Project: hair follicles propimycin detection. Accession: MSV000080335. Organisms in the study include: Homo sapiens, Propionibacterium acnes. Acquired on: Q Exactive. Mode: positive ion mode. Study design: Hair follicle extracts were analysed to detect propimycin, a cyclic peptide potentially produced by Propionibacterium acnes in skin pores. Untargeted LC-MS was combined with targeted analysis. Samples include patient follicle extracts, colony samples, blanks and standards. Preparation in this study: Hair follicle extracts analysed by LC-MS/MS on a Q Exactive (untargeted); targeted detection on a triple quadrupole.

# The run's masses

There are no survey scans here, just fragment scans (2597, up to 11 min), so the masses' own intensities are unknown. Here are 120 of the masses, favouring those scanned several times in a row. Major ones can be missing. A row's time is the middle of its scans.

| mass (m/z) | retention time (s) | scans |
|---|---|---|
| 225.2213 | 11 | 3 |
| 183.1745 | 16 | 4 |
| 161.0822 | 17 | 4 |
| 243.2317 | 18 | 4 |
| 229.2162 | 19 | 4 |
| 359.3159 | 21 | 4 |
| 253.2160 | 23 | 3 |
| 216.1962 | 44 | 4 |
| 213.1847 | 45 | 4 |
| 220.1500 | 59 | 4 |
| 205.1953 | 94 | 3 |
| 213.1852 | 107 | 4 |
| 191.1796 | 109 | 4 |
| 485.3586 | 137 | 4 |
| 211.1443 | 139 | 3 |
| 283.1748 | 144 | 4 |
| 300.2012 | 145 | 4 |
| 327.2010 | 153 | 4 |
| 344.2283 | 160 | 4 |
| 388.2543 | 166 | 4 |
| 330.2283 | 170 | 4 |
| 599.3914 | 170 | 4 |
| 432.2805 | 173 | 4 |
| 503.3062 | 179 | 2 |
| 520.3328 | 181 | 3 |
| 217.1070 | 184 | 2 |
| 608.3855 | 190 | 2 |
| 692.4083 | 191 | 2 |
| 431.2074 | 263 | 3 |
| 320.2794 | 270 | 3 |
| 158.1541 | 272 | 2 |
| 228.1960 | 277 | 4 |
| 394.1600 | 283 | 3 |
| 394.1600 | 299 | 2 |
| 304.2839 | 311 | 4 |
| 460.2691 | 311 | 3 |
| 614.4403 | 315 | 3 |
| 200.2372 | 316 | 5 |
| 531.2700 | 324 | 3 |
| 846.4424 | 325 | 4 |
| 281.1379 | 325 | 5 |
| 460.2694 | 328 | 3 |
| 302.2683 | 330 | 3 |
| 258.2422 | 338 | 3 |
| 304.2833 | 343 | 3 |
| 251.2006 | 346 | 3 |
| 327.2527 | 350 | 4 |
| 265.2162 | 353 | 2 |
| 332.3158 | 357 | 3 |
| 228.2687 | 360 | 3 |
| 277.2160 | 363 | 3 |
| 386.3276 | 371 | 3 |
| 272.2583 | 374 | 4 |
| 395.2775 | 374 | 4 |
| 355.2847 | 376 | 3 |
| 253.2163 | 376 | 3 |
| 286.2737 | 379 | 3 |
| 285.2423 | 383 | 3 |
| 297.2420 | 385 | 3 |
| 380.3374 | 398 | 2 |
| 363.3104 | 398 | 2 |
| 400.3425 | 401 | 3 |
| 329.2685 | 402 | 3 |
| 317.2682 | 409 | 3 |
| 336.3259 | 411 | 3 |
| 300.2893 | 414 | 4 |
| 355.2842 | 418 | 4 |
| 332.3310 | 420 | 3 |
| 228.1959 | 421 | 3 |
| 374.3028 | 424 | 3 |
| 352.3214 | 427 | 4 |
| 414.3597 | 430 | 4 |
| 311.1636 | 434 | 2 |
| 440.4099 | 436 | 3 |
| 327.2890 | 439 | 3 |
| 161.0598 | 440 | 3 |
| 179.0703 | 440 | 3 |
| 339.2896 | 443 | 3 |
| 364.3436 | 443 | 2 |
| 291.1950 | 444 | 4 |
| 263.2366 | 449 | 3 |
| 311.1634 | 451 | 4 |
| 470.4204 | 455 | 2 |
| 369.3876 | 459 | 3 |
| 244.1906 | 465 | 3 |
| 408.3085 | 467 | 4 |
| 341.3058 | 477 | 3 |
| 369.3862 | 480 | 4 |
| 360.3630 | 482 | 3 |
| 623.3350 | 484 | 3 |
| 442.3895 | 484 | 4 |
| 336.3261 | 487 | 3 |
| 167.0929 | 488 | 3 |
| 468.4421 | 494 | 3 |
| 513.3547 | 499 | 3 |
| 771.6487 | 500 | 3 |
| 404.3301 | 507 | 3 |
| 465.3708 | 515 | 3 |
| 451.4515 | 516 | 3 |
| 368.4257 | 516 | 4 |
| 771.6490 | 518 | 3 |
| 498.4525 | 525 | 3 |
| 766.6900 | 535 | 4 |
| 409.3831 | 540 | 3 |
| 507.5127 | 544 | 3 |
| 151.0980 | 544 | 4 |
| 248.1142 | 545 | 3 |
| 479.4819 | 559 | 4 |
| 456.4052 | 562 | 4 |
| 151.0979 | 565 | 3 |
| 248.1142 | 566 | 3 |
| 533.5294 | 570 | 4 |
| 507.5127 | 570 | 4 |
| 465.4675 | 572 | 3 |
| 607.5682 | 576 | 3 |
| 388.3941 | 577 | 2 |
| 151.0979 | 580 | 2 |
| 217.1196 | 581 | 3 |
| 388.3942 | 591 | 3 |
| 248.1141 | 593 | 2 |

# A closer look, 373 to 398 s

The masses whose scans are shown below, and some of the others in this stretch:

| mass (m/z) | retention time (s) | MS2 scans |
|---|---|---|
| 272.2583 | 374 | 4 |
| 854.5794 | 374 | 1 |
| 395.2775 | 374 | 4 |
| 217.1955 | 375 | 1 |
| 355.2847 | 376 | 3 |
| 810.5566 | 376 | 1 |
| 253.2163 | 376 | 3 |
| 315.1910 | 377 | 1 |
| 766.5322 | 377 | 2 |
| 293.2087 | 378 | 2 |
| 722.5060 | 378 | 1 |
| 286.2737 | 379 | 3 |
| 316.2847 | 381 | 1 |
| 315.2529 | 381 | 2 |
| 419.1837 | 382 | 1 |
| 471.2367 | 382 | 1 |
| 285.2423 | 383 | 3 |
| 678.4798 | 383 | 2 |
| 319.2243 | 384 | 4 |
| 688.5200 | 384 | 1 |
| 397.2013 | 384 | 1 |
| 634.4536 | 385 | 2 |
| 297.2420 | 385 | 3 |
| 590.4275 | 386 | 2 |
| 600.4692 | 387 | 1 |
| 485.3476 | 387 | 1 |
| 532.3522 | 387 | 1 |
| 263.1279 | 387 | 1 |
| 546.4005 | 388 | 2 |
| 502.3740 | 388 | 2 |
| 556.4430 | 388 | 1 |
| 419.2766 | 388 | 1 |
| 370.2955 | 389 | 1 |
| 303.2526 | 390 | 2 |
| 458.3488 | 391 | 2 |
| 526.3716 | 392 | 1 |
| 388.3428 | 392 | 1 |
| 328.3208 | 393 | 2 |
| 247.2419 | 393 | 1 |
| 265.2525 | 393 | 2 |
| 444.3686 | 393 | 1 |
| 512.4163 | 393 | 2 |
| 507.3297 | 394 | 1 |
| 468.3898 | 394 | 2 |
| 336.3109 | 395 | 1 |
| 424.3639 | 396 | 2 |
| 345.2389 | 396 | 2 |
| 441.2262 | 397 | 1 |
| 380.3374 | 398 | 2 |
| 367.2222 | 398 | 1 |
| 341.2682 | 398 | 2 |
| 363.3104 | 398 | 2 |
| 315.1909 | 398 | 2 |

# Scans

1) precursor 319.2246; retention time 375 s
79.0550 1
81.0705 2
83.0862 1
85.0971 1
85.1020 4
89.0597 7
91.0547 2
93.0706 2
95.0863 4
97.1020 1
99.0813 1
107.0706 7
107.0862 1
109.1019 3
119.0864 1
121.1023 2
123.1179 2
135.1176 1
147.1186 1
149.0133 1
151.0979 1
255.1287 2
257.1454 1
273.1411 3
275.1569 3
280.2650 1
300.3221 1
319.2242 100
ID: Likely formula C18H32O3 ([M+Na]+, ion C18H32NaO3+). This scan alone may not settle the call. Confidence 0.86.
Peaks: m/z 319.2242 precursor; m/z 119.0864 C9H11+; m/z 109.1019 C8H13+; m/z 107.0862 C8H11+; m/z 107.0706 C4H11O3+; m/z 99.0813 C6H11O+; m/z 97.1020 C7H13+; m/z 95.0863 C7H11+; m/z 93.0706 C7H9+; m/z 91.0547 C7H7+; m/z 85.1020 C6H13+; m/z 83.0862 C6H11+; m/z 81.0705 C6H9+; m/z 79.0550 C6H7+

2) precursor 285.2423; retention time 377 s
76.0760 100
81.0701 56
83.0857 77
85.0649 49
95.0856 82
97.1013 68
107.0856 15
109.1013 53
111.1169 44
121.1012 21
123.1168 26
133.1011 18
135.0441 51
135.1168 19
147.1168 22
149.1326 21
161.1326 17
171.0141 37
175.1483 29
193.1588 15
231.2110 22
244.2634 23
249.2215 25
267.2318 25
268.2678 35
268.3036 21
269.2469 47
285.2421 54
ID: Composition C17H33O3+; not identified further. Confidence 1.00.
Peaks: m/z 285.2421 precursor; m/z 267.2318 C17H31O2+ loss of H2O; m/z 249.2215 C17H29O+ loss of 2 H2O; m/z 231.2110 C17H27+ loss of 3 H2O; m/z 149.1326 C11H17+; m/z 147.1168 C11H15+; m/z 133.1011 C10H13+; m/z 111.1169 C8H15+; m/z 109.1013 C8H13+; m/z 107.0856 C8H11+; m/z 97.1013 C7H13+; m/z 95.0856 C7H11+; m/z 85.0649 C5H9O+; m/z 83.0857 C6H11+; m/z 81.0701 C6H9+

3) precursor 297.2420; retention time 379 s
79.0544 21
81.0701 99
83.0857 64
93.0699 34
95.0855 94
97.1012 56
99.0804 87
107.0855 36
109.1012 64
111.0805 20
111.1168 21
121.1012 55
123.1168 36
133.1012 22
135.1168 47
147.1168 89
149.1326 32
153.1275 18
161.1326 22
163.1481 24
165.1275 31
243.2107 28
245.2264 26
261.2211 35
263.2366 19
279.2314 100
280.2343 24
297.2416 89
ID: Appears at about the same time as scan 1, and together they fit one molecule, C18H32O3, as [M+Na]+ there and [M+H]+ here. That would make the ion C18H33O3+.
Peaks: m/z 297.2416 precursor; m/z 279.2314 C18H31O2+ loss of H2O; m/z 261.2211 C18H29O+ loss of 2 H2O; m/z 243.2107 C18H27+ loss of 3 H2O; m/z 165.1275 C11H17O+; m/z 163.1481 C12H19+; m/z 161.1326 C12H17+; m/z 153.1275 C10H17O+; m/z 149.1326 C11H17+; m/z 147.1168 C11H15+; m/z 133.1012 C10H13+; m/z 111.1168 C8H15+; m/z 111.0805 C7H11O+; m/z 109.1012 C8H13+; m/z 107.0855 C8H11+; m/z 99.0804 C6H11O+; m/z 97.1012 C7H13+; m/z 95.0855 C7H11+; m/z 93.0699 C7H9+; m/z 83.0857 C6H11+; m/z 81.0701 C6H9+; m/z 79.0544 C6H7+

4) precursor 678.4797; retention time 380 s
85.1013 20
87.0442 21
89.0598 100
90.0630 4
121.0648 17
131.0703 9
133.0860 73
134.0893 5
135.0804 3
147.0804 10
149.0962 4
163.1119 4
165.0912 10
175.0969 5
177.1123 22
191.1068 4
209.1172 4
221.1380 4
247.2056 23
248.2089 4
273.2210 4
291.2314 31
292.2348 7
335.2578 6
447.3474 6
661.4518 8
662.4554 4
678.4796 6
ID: Tentatively CCCCCCCCCc1ccc(OCCOCCOCCOCCOCCOCCOCCOCCOCCOCCO)cc1 or a related isomer (C35H64O11, [M+NH4]+). Confidence 0.52.
Peaks: m/z 678.4796 precursor; m/z 661.4518 C35H65O11+ loss of NH3; m/z 335.2578 C21H35O3+; m/z 291.2314 C19H31O2+; m/z 247.2056 C17H27O+; m/z 177.1123 C8H17O4+; m/z 175.0969 C8H15O4+; m/z 165.0912 C10H13O2+; m/z 163.1119 C11H15O+; m/z 149.0962 C10H13O+; m/z 147.0804 C10H11O+; m/z 133.0860 C6H13O3+; m/z 131.0703 C6H11O3+; m/z 121.0648 C8H9O+; m/z 89.0598 C4H9O2+; m/z 87.0442 C4H7O2+; m/z 85.1013 C6H13+
Possible structures for C35H64O11 [M+NH4]+ (probability): CCCCCCCCCc1ccc(OCCOCCOCCOCCOCCOCCOCCOCCOCCOCCO)cc1 0.18; CCCCCCC(C)(C)c1ccc(OCCOCCOCCOCCOCCOCCOCCOCCOCCOCCO)cc1 0.14; CC(C)CC(C)CC(C)c1ccc(OCCOCCOCCOCCOCCOCCOCCOCCOCCOCCO)cc1 0.06; something else 0.62

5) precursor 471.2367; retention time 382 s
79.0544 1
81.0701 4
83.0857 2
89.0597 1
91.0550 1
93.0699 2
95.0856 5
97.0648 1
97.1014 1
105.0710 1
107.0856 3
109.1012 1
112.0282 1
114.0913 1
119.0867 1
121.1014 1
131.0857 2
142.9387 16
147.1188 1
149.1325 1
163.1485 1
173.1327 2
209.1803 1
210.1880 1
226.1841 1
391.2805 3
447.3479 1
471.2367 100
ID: Mass differences fit SO3 to 391.2805. By mass alone: 173.1327 C13H17+, 163.1485 C12H19+, 149.1325 C11H17+, 131.0857 C10H11+, 109.1012 C8H13+, 107.0856 C8H11+, 97.1014 C7H13+, 95.0856 C7H11+, 93.0699 C7H9+, 91.0550 C7H7+, 89.0597 C4H9O2+, 83.0857 C6H11+, 81.0701 C6H9+, 79.0544 C6H7+. No confident formula. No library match.

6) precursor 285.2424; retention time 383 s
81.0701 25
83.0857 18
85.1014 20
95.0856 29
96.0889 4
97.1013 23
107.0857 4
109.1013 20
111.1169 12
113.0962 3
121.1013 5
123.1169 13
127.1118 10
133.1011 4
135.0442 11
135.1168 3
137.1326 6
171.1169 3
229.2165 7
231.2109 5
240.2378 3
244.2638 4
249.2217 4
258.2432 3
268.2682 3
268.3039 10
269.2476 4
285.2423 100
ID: Composition C17H33O3+; not identified further. Confidence 1.00.
Peaks: m/z 285.2423 precursor; m/z 249.2217 C17H29O+ loss of 2 H2O; m/z 231.2109 C17H27+ loss of 3 H2O; m/z 229.2165 C14H29O2+ loss of C3H4O; m/z 137.1326 C10H17+; m/z 133.1011 C10H13+; m/z 127.1118 C8H15O+; m/z 113.0962 C7H13O+; m/z 111.1169 C8H15+; m/z 109.1013 C8H13+; m/z 107.0857 C8H11+; m/z 97.1013 C7H13+; m/z 95.0856 C7H11+; m/z 85.1014 C6H13+; m/z 83.0857 C6H11+; m/z 81.0701 C6H9+

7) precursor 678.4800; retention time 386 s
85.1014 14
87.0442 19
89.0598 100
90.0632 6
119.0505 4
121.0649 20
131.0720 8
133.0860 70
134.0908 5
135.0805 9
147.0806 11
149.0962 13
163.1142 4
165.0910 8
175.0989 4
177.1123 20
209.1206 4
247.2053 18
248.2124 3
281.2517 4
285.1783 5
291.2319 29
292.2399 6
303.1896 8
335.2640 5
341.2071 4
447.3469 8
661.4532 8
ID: Tentatively CCCCCCCCCc1ccc(OCCOCCOCCOCCOCCOCCOCCOCCOCCOCCO)cc1 or a related isomer (C35H64O11, [M+NH4]+). Confidence 0.52.
Peaks: m/z 661.4532 C35H65O11+ loss of NH3; m/z 291.2319 C19H31O2+; m/z 247.2053 C17H27O+; m/z 177.1123 C8H17O4+; m/z 165.0910 C10H13O2+; m/z 149.0962 C10H13O+; m/z 147.0806 C10H11O+; m/z 135.0805 C9H11O+; m/z 133.0860 C6H13O3+; m/z 121.0649 C8H9O+; m/z 89.0598 C4H9O2+; m/z 87.0442 C4H7O2+; m/z 85.1014 C6H13+
Possible structures for C35H64O11 [M+NH4]+ (probability): CCCCCCCCCc1ccc(OCCOCCOCCOCCOCCOCCOCCOCCOCCOCCO)cc1 0.18; CCCCCCC(C)(C)c1ccc(OCCOCCOCCOCCOCCOCCOCCOCCOCCOCCO)cc1 0.14; CC(C)CC(C)CC(C)c1ccc(OCCOCCOCCOCCOCCOCCOCCOCCOCCOCCO)cc1 0.06; something else 0.62

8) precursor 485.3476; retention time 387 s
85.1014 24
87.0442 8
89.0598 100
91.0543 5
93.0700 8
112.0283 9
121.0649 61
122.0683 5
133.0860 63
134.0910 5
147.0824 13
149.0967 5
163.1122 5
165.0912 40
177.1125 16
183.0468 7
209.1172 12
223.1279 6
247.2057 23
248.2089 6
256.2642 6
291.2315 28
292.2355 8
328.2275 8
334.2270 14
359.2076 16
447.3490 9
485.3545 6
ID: Tentatively CCCCCCCCCc1ccc(OCCOCCOCCOCCOCCOCCO)cc1 or a related isomer (C27H48O7, [M+H]+). Confidence 0.51.
Peaks: m/z 359.2076 C18H31O7+; m/z 291.2315 C19H31O2+; m/z 247.2057 C17H27O+; m/z 209.1172 C12H17O3+; m/z 165.0912 C10H13O2+; m/z 163.1122 C11H15O+; m/z 149.0967 C10H13O+; m/z 121.0649 C8H9O+; m/z 93.0700 C7H9+; m/z 91.0543 C7H7+; m/z 87.0442 C4H7O2+; m/z 85.1014 C6H13+
Possible structures for C27H48O7 [M+H]+ (probability): CCCCCCCCCc1ccc(OCCOCCOCCOCCOCCOCCO)cc1 0.12; CCCCCCC(C)(C)c1ccc(OCCOCCOCCOCCOCCOCCO)cc1 0.12; something else 0.76

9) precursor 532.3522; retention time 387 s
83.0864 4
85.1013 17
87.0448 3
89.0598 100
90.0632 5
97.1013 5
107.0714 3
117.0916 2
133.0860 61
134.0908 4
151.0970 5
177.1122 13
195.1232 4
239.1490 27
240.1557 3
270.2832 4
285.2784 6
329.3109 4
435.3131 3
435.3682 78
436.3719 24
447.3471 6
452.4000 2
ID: Tentatively CCCCCCCCCCCCCCOCCOCCOCCOCCOCCOS(=O)(=O)O or a related isomer (C24H50O9S, [M+NH4]+). Confidence 0.59.
Peaks: m/z 435.3682 C24H51O6+ loss of H3NO3S; m/z 285.2784 C18H37O2+; m/z 239.1490 C10H23O6+; m/z 195.1232 C8H19O5+; m/z 177.1122 C8H17O4+; m/z 151.0970 C6H15O4+; m/z 133.0860 C6H13O3+; m/z 97.1013 C7H13+; m/z 89.0598 C4H9O2+; m/z 85.1013 C6H13+; m/z 83.0864 C6H11+

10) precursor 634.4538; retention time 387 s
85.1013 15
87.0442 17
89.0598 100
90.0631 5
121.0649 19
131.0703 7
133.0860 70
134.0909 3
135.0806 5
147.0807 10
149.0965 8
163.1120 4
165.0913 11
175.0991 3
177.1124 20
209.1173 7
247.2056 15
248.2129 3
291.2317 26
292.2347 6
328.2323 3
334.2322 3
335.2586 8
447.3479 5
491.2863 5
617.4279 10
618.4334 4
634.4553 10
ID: C33H60O10, seen as [M+NH4]+. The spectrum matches Nonoxynol-9, CCCCCCCCCc1ccc(OCCOCCOCCOCCOCCOCCOCCOCCOCCO)cc1 (MSI level 2). (Benzenoids / Phenol ethers).
Peaks: m/z 634.4553 precursor; m/z 617.4279 C33H61O10+ loss of NH3; m/z 491.2863 C24H43O10+ (piece *c1ccc(OCCOCCOCCOCCOCCOCCOCCOCCOCCO)cc1); m/z 335.2586 C21H35O3+ (piece *CCOCCOCCOc1ccc(CCCCCCCCC)cc1); m/z 291.2317 C19H31O2+ (piece *CCOCCOc1ccc(CCCCCCCCC)cc1); m/z 247.2056 C17H27O+ (piece *CCOc1ccc(CCCCCCCCC)cc1); m/z 209.1173 C12H17O3+; m/z 177.1124 C8H17O4+ (piece *CCOCCOCCOCCO); m/z 165.0913 C10H13O2+; m/z 163.1120 C11H15O+; m/z 149.0965 C10H13O+; m/z 147.0807 C10H11O+; m/z 135.0806 C9H11O+; m/z 133.0860 C6H13O3+ (piece *CCOCCOCCO); m/z 131.0703 C6H11O3+; m/z 121.0649 C8H9O+; m/z 89.0598 C4H9O2+ (piece *CCOCCO); m/z 87.0442 C4H7O2+; m/z 85.1013 C6H13+ (piece *CCCCCC)

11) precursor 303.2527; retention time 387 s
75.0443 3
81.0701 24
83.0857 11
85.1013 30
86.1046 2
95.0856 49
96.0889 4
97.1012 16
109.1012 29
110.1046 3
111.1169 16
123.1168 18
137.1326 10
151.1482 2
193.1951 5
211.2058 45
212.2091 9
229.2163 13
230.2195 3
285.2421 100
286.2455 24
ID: [M+H]+ of MG 14:0, C17H34O4; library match, given at the level the spectrum supports. Compound class: monoacylglycerol.
Peaks: m/z 285.2421 C17H33O3+ loss of H2O; m/z 229.2163 C14H29O2+ loss of C3H6O2; m/z 211.2058 C14H27O+ loss of C3H8O3; m/z 193.1951 C14H25+; m/z 137.1326 C10H17+; m/z 111.1169 C8H15+; m/z 109.1012 C8H13+; m/z 97.1012 C7H13+; m/z 95.0856 C7H11+; m/z 85.1013 C6H13+; m/z 83.0857 C6H11+; m/z 81.0701 C6H9+; m/z 75.0443 C3H7O2+

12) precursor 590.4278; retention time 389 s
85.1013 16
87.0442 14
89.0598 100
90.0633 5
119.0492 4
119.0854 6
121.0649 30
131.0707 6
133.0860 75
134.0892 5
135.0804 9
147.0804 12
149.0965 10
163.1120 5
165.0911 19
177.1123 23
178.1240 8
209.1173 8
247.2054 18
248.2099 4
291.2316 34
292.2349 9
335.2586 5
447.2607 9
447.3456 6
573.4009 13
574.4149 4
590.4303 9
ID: Tentatively CCCCCCCCCc1ccc(OCCOCCOCCOCCOCCOCCOCCOCCO)cc1 or a related isomer (C31H56O9, [M+NH4]+). Confidence 0.52. Class: Phenol ethers.
Peaks: m/z 590.4303 precursor; m/z 573.4009 C31H57O9+ loss of NH3; m/z 447.3456 C28H47O4+; m/z 447.2607 C22H39O9+; m/z 291.2316 C19H31O2+; m/z 247.2054 C17H27O+; m/z 209.1173 C12H17O3+; m/z 165.0911 C10H13O2+; m/z 163.1120 C11H15O+; m/z 149.0965 C10H13O+; m/z 147.0804 C10H11O+; m/z 135.0804 C9H11O+; m/z 131.0707 C6H11O3+; m/z 121.0649 C8H9O+; m/z 119.0854 C9H11+; m/z 87.0442 C4H7O2+; m/z 85.1013 C6H13+
Possible structures for C31H56O9 [M+NH4]+ (probability): CCCCCCCCCc1ccc(OCCOCCOCCOCCOCCOCCOCCOCCO)cc1 0.30; CCCCCCC(C)(C)c1ccc(OCCOCCOCCOCCOCCOCCOCCOCCO)cc1 0.20; something else 0.50

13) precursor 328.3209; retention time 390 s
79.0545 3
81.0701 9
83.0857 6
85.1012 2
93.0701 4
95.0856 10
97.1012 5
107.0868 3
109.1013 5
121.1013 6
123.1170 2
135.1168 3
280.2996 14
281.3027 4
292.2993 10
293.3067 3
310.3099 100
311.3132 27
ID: Likely formula C20H41NO2 ([M+H]+, ion C20H42NO2+). Confidence 0.97. Class: Organooxygen compounds.
Peaks: m/z 310.3099 C20H40NO+ loss of H2O; m/z 292.2993 C20H38N+ loss of 2 H2O; m/z 280.2996 C19H38N+ loss of CH4O2; m/z 109.1013 C8H13+; m/z 97.1012 C7H13+; m/z 95.0856 C7H11+; m/z 83.0857 C6H11+; m/z 81.0701 C6H9+

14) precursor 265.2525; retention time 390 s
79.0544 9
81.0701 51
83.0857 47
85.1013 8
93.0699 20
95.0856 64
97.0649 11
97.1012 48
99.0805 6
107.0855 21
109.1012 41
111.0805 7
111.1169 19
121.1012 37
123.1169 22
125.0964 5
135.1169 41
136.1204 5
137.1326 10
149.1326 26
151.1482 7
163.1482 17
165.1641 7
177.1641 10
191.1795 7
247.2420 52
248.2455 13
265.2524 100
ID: Composition C18H33O+; not identified further. Confidence 1.00. Class: Fatty Acyls.
Peaks: m/z 265.2524 precursor; m/z 247.2420 C18H31+ loss of H2O; m/z 191.1795 C14H23+ loss of C4H10O; m/z 177.1641 C13H21+ loss of C5H12O; m/z 165.1641 C12H21+; m/z 163.1482 C12H19+; m/z 151.1482 C11H19+; m/z 149.1326 C11H17+; m/z 137.1326 C10H17+; m/z 125.0964 C8H13O+; m/z 111.1169 C8H15+; m/z 111.0805 C7H11O+; m/z 109.1012 C8H13+; m/z 107.0855 C8H11+; m/z 99.0805 C6H11O+; m/z 97.1012 C7H13+; m/z 97.0649 C6H9O+; m/z 95.0856 C7H11+; m/z 93.0699 C7H9+; m/z 85.1013 C6H13+; m/z 83.0857 C6H11+; m/z 81.0701 C6H9+; m/z 79.0544 C6H7+

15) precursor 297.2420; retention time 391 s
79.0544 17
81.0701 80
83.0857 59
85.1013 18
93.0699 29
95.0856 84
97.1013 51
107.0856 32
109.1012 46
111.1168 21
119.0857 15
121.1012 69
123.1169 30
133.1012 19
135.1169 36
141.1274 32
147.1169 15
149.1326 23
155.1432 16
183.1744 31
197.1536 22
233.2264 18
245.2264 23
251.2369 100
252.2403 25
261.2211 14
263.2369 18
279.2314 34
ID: This mass peaks at the same time as that of scan 1, and together they fit one molecule, C18H32O3, as [M+Na]+ there and [M+H]+ here. The ion is then C18H33O3+.
Peaks: m/z 279.2314 C18H31O2+ loss of H2O; m/z 261.2211 C18H29O+ loss of 2 H2O; m/z 251.2369 C17H31O+ loss of CH2O2; m/z 233.2264 C17H29+ loss of CH2O2 + H2O; m/z 197.1536 C12H21O2+; m/z 183.1744 C12H23O+; m/z 155.1432 C10H19O+; m/z 149.1326 C11H17+; m/z 147.1169 C11H15+; m/z 141.1274 C9H17O+; m/z 133.1012 C10H13+; m/z 119.0857 C9H11+; m/z 111.1168 C8H15+; m/z 109.1012 C8H13+; m/z 107.0856 C8H11+; m/z 97.1013 C7H13+; m/z 95.0856 C7H11+; m/z 93.0699 C7H9+; m/z 85.1013 C6H13+; m/z 83.0857 C6H11+; m/z 81.0701 C6H9+; m/z 79.0544 C6H7+

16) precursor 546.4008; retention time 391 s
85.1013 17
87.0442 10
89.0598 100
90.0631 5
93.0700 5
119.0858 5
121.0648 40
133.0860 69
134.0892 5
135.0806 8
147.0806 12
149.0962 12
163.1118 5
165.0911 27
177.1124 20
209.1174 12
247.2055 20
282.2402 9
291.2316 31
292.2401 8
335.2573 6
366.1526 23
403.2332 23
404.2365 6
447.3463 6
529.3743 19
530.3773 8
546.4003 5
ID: Tentatively CCCCCCCCCc1ccc(OCCOCCOCCOCCOCCOCCOCCO)cc1 or a related isomer (C29H52O8, [M+NH4]+). Confidence 0.52. Class: Benzene and substituted derivatives.
Peaks: m/z 546.4003 precursor; m/z 529.3743 C29H53O8+ loss of NH3; m/z 447.3463 C28H47O4+; m/z 403.2332 C20H35O8+; m/z 291.2316 C19H31O2+; m/z 247.2055 C17H27O+; m/z 209.1174 C12H17O3+; m/z 165.0911 C10H13O2+; m/z 163.1118 C11H15O+; m/z 149.0962 C10H13O+; m/z 147.0806 C10H11O+; m/z 135.0806 C9H11O+; m/z 121.0648 C8H9O+; m/z 119.0858 C9H11+; m/z 93.0700 C7H9+; m/z 87.0442 C4H7O2+; m/z 85.1013 C6H13+
Possible structures for C29H52O8 [M+NH4]+ (probability): CCCCCCCCCc1ccc(OCCOCCOCCOCCOCCOCCOCCO)cc1 0.22; CCCCCCC(C)(C)c1ccc(OCCOCCOCCOCCOCCOCCOCCO)cc1 0.18; something else 0.60

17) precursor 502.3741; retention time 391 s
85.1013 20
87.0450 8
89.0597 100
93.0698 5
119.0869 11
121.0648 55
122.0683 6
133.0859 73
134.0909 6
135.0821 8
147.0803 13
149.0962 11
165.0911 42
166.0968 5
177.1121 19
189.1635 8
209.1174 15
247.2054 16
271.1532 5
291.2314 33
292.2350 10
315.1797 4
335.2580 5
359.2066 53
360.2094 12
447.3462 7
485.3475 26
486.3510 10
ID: Comes out with scan 8, and the two masses fit one molecule, C27H48O7, as [M+H]+ there and [M+NH4]+ here. So this ion is probably C27H52NO7+.
Peaks: m/z 485.3475 C27H49O7+ loss of NH3; m/z 359.2066 C18H31O7+; m/z 315.1797 C16H27O6+; m/z 271.1532 C14H23O5+; m/z 247.2054 C17H27O+; m/z 209.1174 C12H17O3+; m/z 189.1635 C14H21+; m/z 165.0911 C10H13O2+; m/z 149.0962 C10H13O+; m/z 147.0803 C10H11O+; m/z 121.0648 C8H9O+; m/z 93.0698 C7H9+; m/z 87.0450 C4H7O2+; m/z 85.1013 C6H13+
Possible structures for C27H48O7 [M+NH4]+ (probability): CCCCCCC(C)(C)c1ccc(OCCOCCOCCOCCOCCOCCO)cc1 0.21; CCCCCCCCCc1ccc(OCCOCCOCCOCCOCCOCCO)cc1 0.14; something else 0.65

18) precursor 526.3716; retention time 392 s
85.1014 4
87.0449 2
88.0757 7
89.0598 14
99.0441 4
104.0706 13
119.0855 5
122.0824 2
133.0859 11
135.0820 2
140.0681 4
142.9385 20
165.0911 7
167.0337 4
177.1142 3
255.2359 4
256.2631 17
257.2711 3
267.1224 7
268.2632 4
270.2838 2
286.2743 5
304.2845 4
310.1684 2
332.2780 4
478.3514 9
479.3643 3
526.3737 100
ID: By mass alone: 119.0855 C9H11+, 104.0706 C4H10NO2+, 89.0598 C4H9O2+, 88.0757 C4H10NO+, 87.0449 C4H7O2+, 85.1014 C6H13+. No confident formula. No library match.

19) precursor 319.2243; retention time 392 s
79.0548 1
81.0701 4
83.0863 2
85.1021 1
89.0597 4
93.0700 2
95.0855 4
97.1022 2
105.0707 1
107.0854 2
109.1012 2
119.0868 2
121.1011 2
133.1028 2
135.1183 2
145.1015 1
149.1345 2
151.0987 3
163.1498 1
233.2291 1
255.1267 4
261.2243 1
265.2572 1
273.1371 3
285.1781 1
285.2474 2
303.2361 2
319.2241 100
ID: Best ion formula, uncertain: C18H32NaO3+. Confidence 0.78.
Peaks: m/z 319.2241 precursor; m/z 145.1015 C11H13+; m/z 109.1012 C8H13+; m/z 107.0854 C8H11+; m/z 105.0707 C8H9+; m/z 95.0855 C7H11+; m/z 93.0700 C7H9+; m/z 85.1021 C6H13+; m/z 83.0863 C6H11+; m/z 81.0701 C6H9+; m/z 79.0548 C6H7+

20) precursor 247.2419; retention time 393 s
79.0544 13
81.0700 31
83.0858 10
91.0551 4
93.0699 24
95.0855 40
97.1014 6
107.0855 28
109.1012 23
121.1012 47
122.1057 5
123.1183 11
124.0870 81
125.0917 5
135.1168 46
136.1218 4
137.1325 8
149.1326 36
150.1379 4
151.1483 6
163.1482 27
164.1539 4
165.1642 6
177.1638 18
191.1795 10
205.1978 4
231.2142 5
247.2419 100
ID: Composition C18H31+; not identified further. Confidence 1.00.
Peaks: m/z 247.2419 precursor; m/z 191.1795 C14H23+ loss of C4H8; m/z 177.1638 C13H21+ loss of C5H10; m/z 165.1642 C12H21+ loss of C6H10; m/z 163.1482 C12H19+ loss of C6H12; m/z 151.1483 C11H19+ loss of C7H12; m/z 149.1326 C11H17+ loss of C7H14; m/z 137.1325 C10H17+; m/z 109.1012 C8H13+; m/z 107.0855 C8H11+; m/z 97.1014 C7H13+; m/z 95.0855 C7H11+; m/z 93.0699 C7H9+; m/z 91.0551 C7H7+; m/z 83.0858 C6H11+; m/z 81.0700 C6H9+; m/z 79.0544 C6H7+

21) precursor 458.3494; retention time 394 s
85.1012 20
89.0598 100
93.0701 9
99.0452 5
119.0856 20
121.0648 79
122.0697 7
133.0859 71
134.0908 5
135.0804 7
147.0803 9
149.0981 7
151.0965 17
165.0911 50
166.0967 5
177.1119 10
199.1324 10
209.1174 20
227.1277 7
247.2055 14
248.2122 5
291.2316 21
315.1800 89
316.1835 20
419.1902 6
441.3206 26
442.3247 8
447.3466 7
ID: Likely formula C25H44O6 ([M+NH4]+, ion C25H48NO6+). Confidence 0.98. Class: Benzene and substituted derivatives.
Peaks: m/z 441.3206 C25H45O6+ loss of NH3; m/z 315.1800 C16H27O6+; m/z 247.2055 C17H27O+; m/z 227.1277 C12H19O4+; m/z 209.1174 C12H17O3+; m/z 199.1324 C11H19O3+; m/z 165.0911 C10H13O2+; m/z 151.0965 C6H15O4+; m/z 147.0803 C10H11O+; m/z 135.0804 C9H11O+; m/z 121.0648 C8H9O+; m/z 119.0856 C9H11+; m/z 93.0701 C7H9+; m/z 85.1012 C6H13+
Possible structures for C25H44O6 [M+NH4]+ (probability): CCCCCCC(C)(C)c1ccc(OCCOCCOCCOCCOCCO)cc1 0.28; CCCCCCCCCc1ccc(OCCOCCOCCOCCOCCO)cc1 0.14; something else 0.58

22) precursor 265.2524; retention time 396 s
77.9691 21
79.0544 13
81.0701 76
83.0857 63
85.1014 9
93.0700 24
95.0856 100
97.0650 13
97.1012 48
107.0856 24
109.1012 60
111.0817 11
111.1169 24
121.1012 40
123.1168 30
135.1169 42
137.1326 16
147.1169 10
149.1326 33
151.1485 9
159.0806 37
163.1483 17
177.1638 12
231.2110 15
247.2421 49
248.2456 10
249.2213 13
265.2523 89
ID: Composition C18H33O+; not identified further. Confidence 1.00.
Peaks: m/z 265.2523 precursor; m/z 249.2213 C17H29O+ loss of CH4; m/z 247.2421 C18H31+ loss of H2O; m/z 231.2110 C17H27+; m/z 177.1638 C13H21+ loss of C5H12O; m/z 163.1483 C12H19+; m/z 151.1485 C11H19+; m/z 149.1326 C11H17+; m/z 137.1326 C10H17+; m/z 111.1169 C8H15+; m/z 109.1012 C8H13+; m/z 107.0856 C8H11+; m/z 97.1012 C7H13+; m/z 97.0650 C6H9O+; m/z 95.0856 C7H11+; m/z 93.0700 C7H9+; m/z 85.1014 C6H13+; m/z 83.0857 C6H11+; m/z 81.0701 C6H9+; m/z 79.0544 C6H7+

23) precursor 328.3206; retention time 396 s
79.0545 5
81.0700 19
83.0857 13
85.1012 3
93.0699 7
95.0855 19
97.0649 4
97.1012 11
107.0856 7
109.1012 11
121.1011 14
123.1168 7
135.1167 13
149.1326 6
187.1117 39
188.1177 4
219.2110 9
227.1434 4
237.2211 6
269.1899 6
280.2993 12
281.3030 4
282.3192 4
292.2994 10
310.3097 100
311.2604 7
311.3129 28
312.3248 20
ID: Likely formula C20H41NO2 ([M+H]+, ion C20H42NO2+). Confidence 0.74.
Peaks: m/z 310.3097 C20H40NO+ loss of H2O; m/z 292.2994 C20H38N+ loss of 2 H2O; m/z 280.2993 C19H38N+ loss of CH4O2; m/z 149.1326 C11H17+; m/z 109.1012 C8H13+; m/z 107.0856 C8H11+; m/z 97.1012 C7H13+; m/z 95.0855 C7H11+; m/z 93.0699 C7H9+; m/z 83.0857 C6H11+; m/z 81.0700 C6H9+; m/z 79.0545 C6H7+

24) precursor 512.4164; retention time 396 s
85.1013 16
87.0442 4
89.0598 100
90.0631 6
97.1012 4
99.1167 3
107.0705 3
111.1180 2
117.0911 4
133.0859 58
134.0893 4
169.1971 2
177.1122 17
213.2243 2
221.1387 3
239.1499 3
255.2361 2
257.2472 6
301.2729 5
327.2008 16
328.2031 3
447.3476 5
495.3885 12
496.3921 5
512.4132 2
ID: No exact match. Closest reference: Polidocanol, CCCCCCCCCCCCOCCOCCOCCOCCOCCOCCOCCOCCOCCO ([M+NH4]+ 600.4681), shifted by -88.0524 (-C4H8O2). That gives C26H54O8 ([M+NH4]+). Treat the relationship as a lead only.
Peaks: m/z 512.4132 precursor; m/z 495.3885 C26H55O8+ loss of NH3; m/z 327.2008 C14H31O8+; m/z 257.2472 C16H33O2+; m/z 239.1499 C10H23O6+; m/z 221.1387 C10H21O5+; m/z 177.1122 C8H17O4+; m/z 133.0859 C6H13O3+; m/z 117.0911 C6H13O2+; m/z 107.0705 C4H11O3+; m/z 99.1167 C7H15+; m/z 97.1012 C7H13+; m/z 89.0598 C4H9O2+; m/z 87.0442 C4H7O2+; m/z 85.1013 C6H13+

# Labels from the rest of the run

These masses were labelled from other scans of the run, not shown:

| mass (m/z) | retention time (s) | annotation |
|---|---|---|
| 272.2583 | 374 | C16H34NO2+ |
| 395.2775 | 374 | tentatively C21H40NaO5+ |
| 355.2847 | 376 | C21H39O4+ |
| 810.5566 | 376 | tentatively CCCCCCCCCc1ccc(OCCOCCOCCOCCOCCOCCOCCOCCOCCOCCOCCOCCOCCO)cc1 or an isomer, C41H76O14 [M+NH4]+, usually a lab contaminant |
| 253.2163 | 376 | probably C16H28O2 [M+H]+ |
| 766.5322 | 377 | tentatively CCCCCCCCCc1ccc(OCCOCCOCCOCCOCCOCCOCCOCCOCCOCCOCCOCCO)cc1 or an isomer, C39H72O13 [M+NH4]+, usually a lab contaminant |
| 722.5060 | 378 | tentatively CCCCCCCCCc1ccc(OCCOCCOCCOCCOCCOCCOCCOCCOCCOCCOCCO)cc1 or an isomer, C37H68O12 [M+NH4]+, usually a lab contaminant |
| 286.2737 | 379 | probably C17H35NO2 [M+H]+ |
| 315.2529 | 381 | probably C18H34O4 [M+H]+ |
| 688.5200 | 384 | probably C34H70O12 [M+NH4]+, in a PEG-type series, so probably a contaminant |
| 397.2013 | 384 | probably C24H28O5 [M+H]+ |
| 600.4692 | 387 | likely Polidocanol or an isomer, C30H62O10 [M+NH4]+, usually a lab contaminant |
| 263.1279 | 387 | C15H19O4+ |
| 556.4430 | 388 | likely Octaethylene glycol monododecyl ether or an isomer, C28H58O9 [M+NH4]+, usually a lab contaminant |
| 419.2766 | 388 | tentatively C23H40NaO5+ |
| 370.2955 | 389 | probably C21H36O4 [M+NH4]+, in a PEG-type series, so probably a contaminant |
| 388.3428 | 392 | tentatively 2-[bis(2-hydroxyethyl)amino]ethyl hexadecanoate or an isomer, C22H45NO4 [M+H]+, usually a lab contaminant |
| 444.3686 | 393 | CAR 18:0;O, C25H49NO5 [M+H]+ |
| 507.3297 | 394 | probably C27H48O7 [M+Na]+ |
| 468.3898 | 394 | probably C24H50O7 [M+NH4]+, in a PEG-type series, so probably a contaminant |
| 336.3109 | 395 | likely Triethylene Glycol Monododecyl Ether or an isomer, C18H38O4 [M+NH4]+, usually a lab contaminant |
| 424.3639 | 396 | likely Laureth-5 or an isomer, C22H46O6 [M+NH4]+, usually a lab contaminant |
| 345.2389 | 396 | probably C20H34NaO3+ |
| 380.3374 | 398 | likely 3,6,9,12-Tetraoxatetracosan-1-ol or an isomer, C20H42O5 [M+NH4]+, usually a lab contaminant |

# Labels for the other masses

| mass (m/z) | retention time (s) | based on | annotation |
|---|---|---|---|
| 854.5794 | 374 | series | likely a PEG-type polymer or detergent, in a series 44.026 Da apart in neutral mass |
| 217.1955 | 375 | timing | probably [M+H-2H2O]+ of the molecule that gives 253.2163 (C16H28O2) |
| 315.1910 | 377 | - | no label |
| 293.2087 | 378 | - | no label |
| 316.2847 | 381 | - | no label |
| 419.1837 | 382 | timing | probably [M+Na]+ of the molecule that gives 397.2013 (C24H28O5) |
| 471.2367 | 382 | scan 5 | no label |
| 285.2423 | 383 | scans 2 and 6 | C17H33O3+ |
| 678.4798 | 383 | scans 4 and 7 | tentatively CCCCCCCCCc1ccc(OCCOCCOCCOCCOCCOCCOCCOCCOCCOCCO)cc1 or an isomer, C35H64O11 [M+NH4]+, usually a lab contaminant |
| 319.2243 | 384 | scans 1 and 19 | probably C18H32O3 [M+Na]+ |
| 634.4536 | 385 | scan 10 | putatively Nonoxynol-9, C33H60O10 [M+NH4]+, usually a lab contaminant |
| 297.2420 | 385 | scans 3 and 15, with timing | probably [M+H]+ of the molecule that gives 319.2243 (C18H32O3) |
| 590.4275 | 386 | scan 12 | tentatively CCCCCCCCCc1ccc(OCCOCCOCCOCCOCCOCCOCCOCCO)cc1 or an isomer, C31H56O9 [M+NH4]+, usually a lab contaminant |
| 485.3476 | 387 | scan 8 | tentatively CCCCCCCCCc1ccc(OCCOCCOCCOCCOCCOCCO)cc1 or an isomer, C27H48O7 [M+H]+, usually a lab contaminant |
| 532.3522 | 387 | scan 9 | tentatively CCCCCCCCCCCCCCOCCOCCOCCOCCOCCOS(=O)(=O)O or an isomer, C24H50O9S [M+NH4]+, usually a lab contaminant |
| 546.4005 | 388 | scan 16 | tentatively CCCCCCCCCc1ccc(OCCOCCOCCOCCOCCOCCOCCO)cc1 or an isomer, C29H52O8 [M+NH4]+, usually a lab contaminant |
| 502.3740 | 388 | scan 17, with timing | probably [M+NH4]+ of the molecule that gives 485.3476 (tentatively CCCCCCCCCc1ccc(OCCOCCOCCOCCOCCOCCO)cc1 or an isomer), usually a lab contaminant |
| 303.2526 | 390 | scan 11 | putatively MG 14:0, C17H34O4 [M+H]+ |
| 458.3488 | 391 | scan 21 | probably C25H44O6 [M+NH4]+, in a PEG-type series, so probably a contaminant |
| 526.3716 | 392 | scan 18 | no label |
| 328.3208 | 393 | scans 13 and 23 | probably C20H41NO2 [M+H]+ |
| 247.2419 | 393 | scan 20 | C18H31+ |
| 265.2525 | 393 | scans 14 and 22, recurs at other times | C18H33O+ (perhaps background, or a peak's tail) |
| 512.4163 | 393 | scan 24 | probably C26H54O8 [M+NH4]+, in a PEG-type series, so probably a contaminant |
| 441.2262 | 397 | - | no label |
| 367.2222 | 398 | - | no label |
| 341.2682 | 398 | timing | probably [M+Na]+ of the molecule that gives 336.3109 (likely Triethylene Glycol Monododecyl Ether or an isomer), usually a lab contaminant |
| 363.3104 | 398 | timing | probably [M+H]+ of the molecule that gives 380.3374 (likely 3,6,9,12-Tetraoxatetracosan-1-ol or an isomer), usually a lab contaminant |
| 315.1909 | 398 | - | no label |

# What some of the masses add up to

- At 376 s, 2 masses probably come from one molecule, C16H28O2: 253.2163 [M+H]+ and 217.1955 [M+H-2H2O]+.
- At 384 s, 2 masses probably come from one molecule, C18H32O3: 319.2243 [M+Na]+ and 297.2420 [M+H]+.
- At 384 s, 2 masses probably come from one molecule, C24H28O5: 397.2013 [M+H]+ and 419.1837 [M+Na]+.
- At 387 s, 2 masses probably come from one molecule, tentatively CCCCCCCCCc1ccc(OCCOCCOCCOCCOCCOCCO)cc1 or an isomer (C27H48O7), usually a lab contaminant: 485.3476 [M+H]+ and 502.3740 [M+NH4]+.
- At 395 s, 2 masses probably come from one molecule, likely Triethylene Glycol Monododecyl Ether or an isomer (C18H38O4), usually a lab contaminant: 336.3109 [M+NH4]+ and 341.2682 [M+Na]+.
- At 398 s, 2 masses probably come from one molecule, likely 3,6,9,12-Tetraoxatetracosan-1-ol or an isomer (C20H42O5), usually a lab contaminant: 380.3374 [M+NH4]+ and 363.3104 [M+H]+.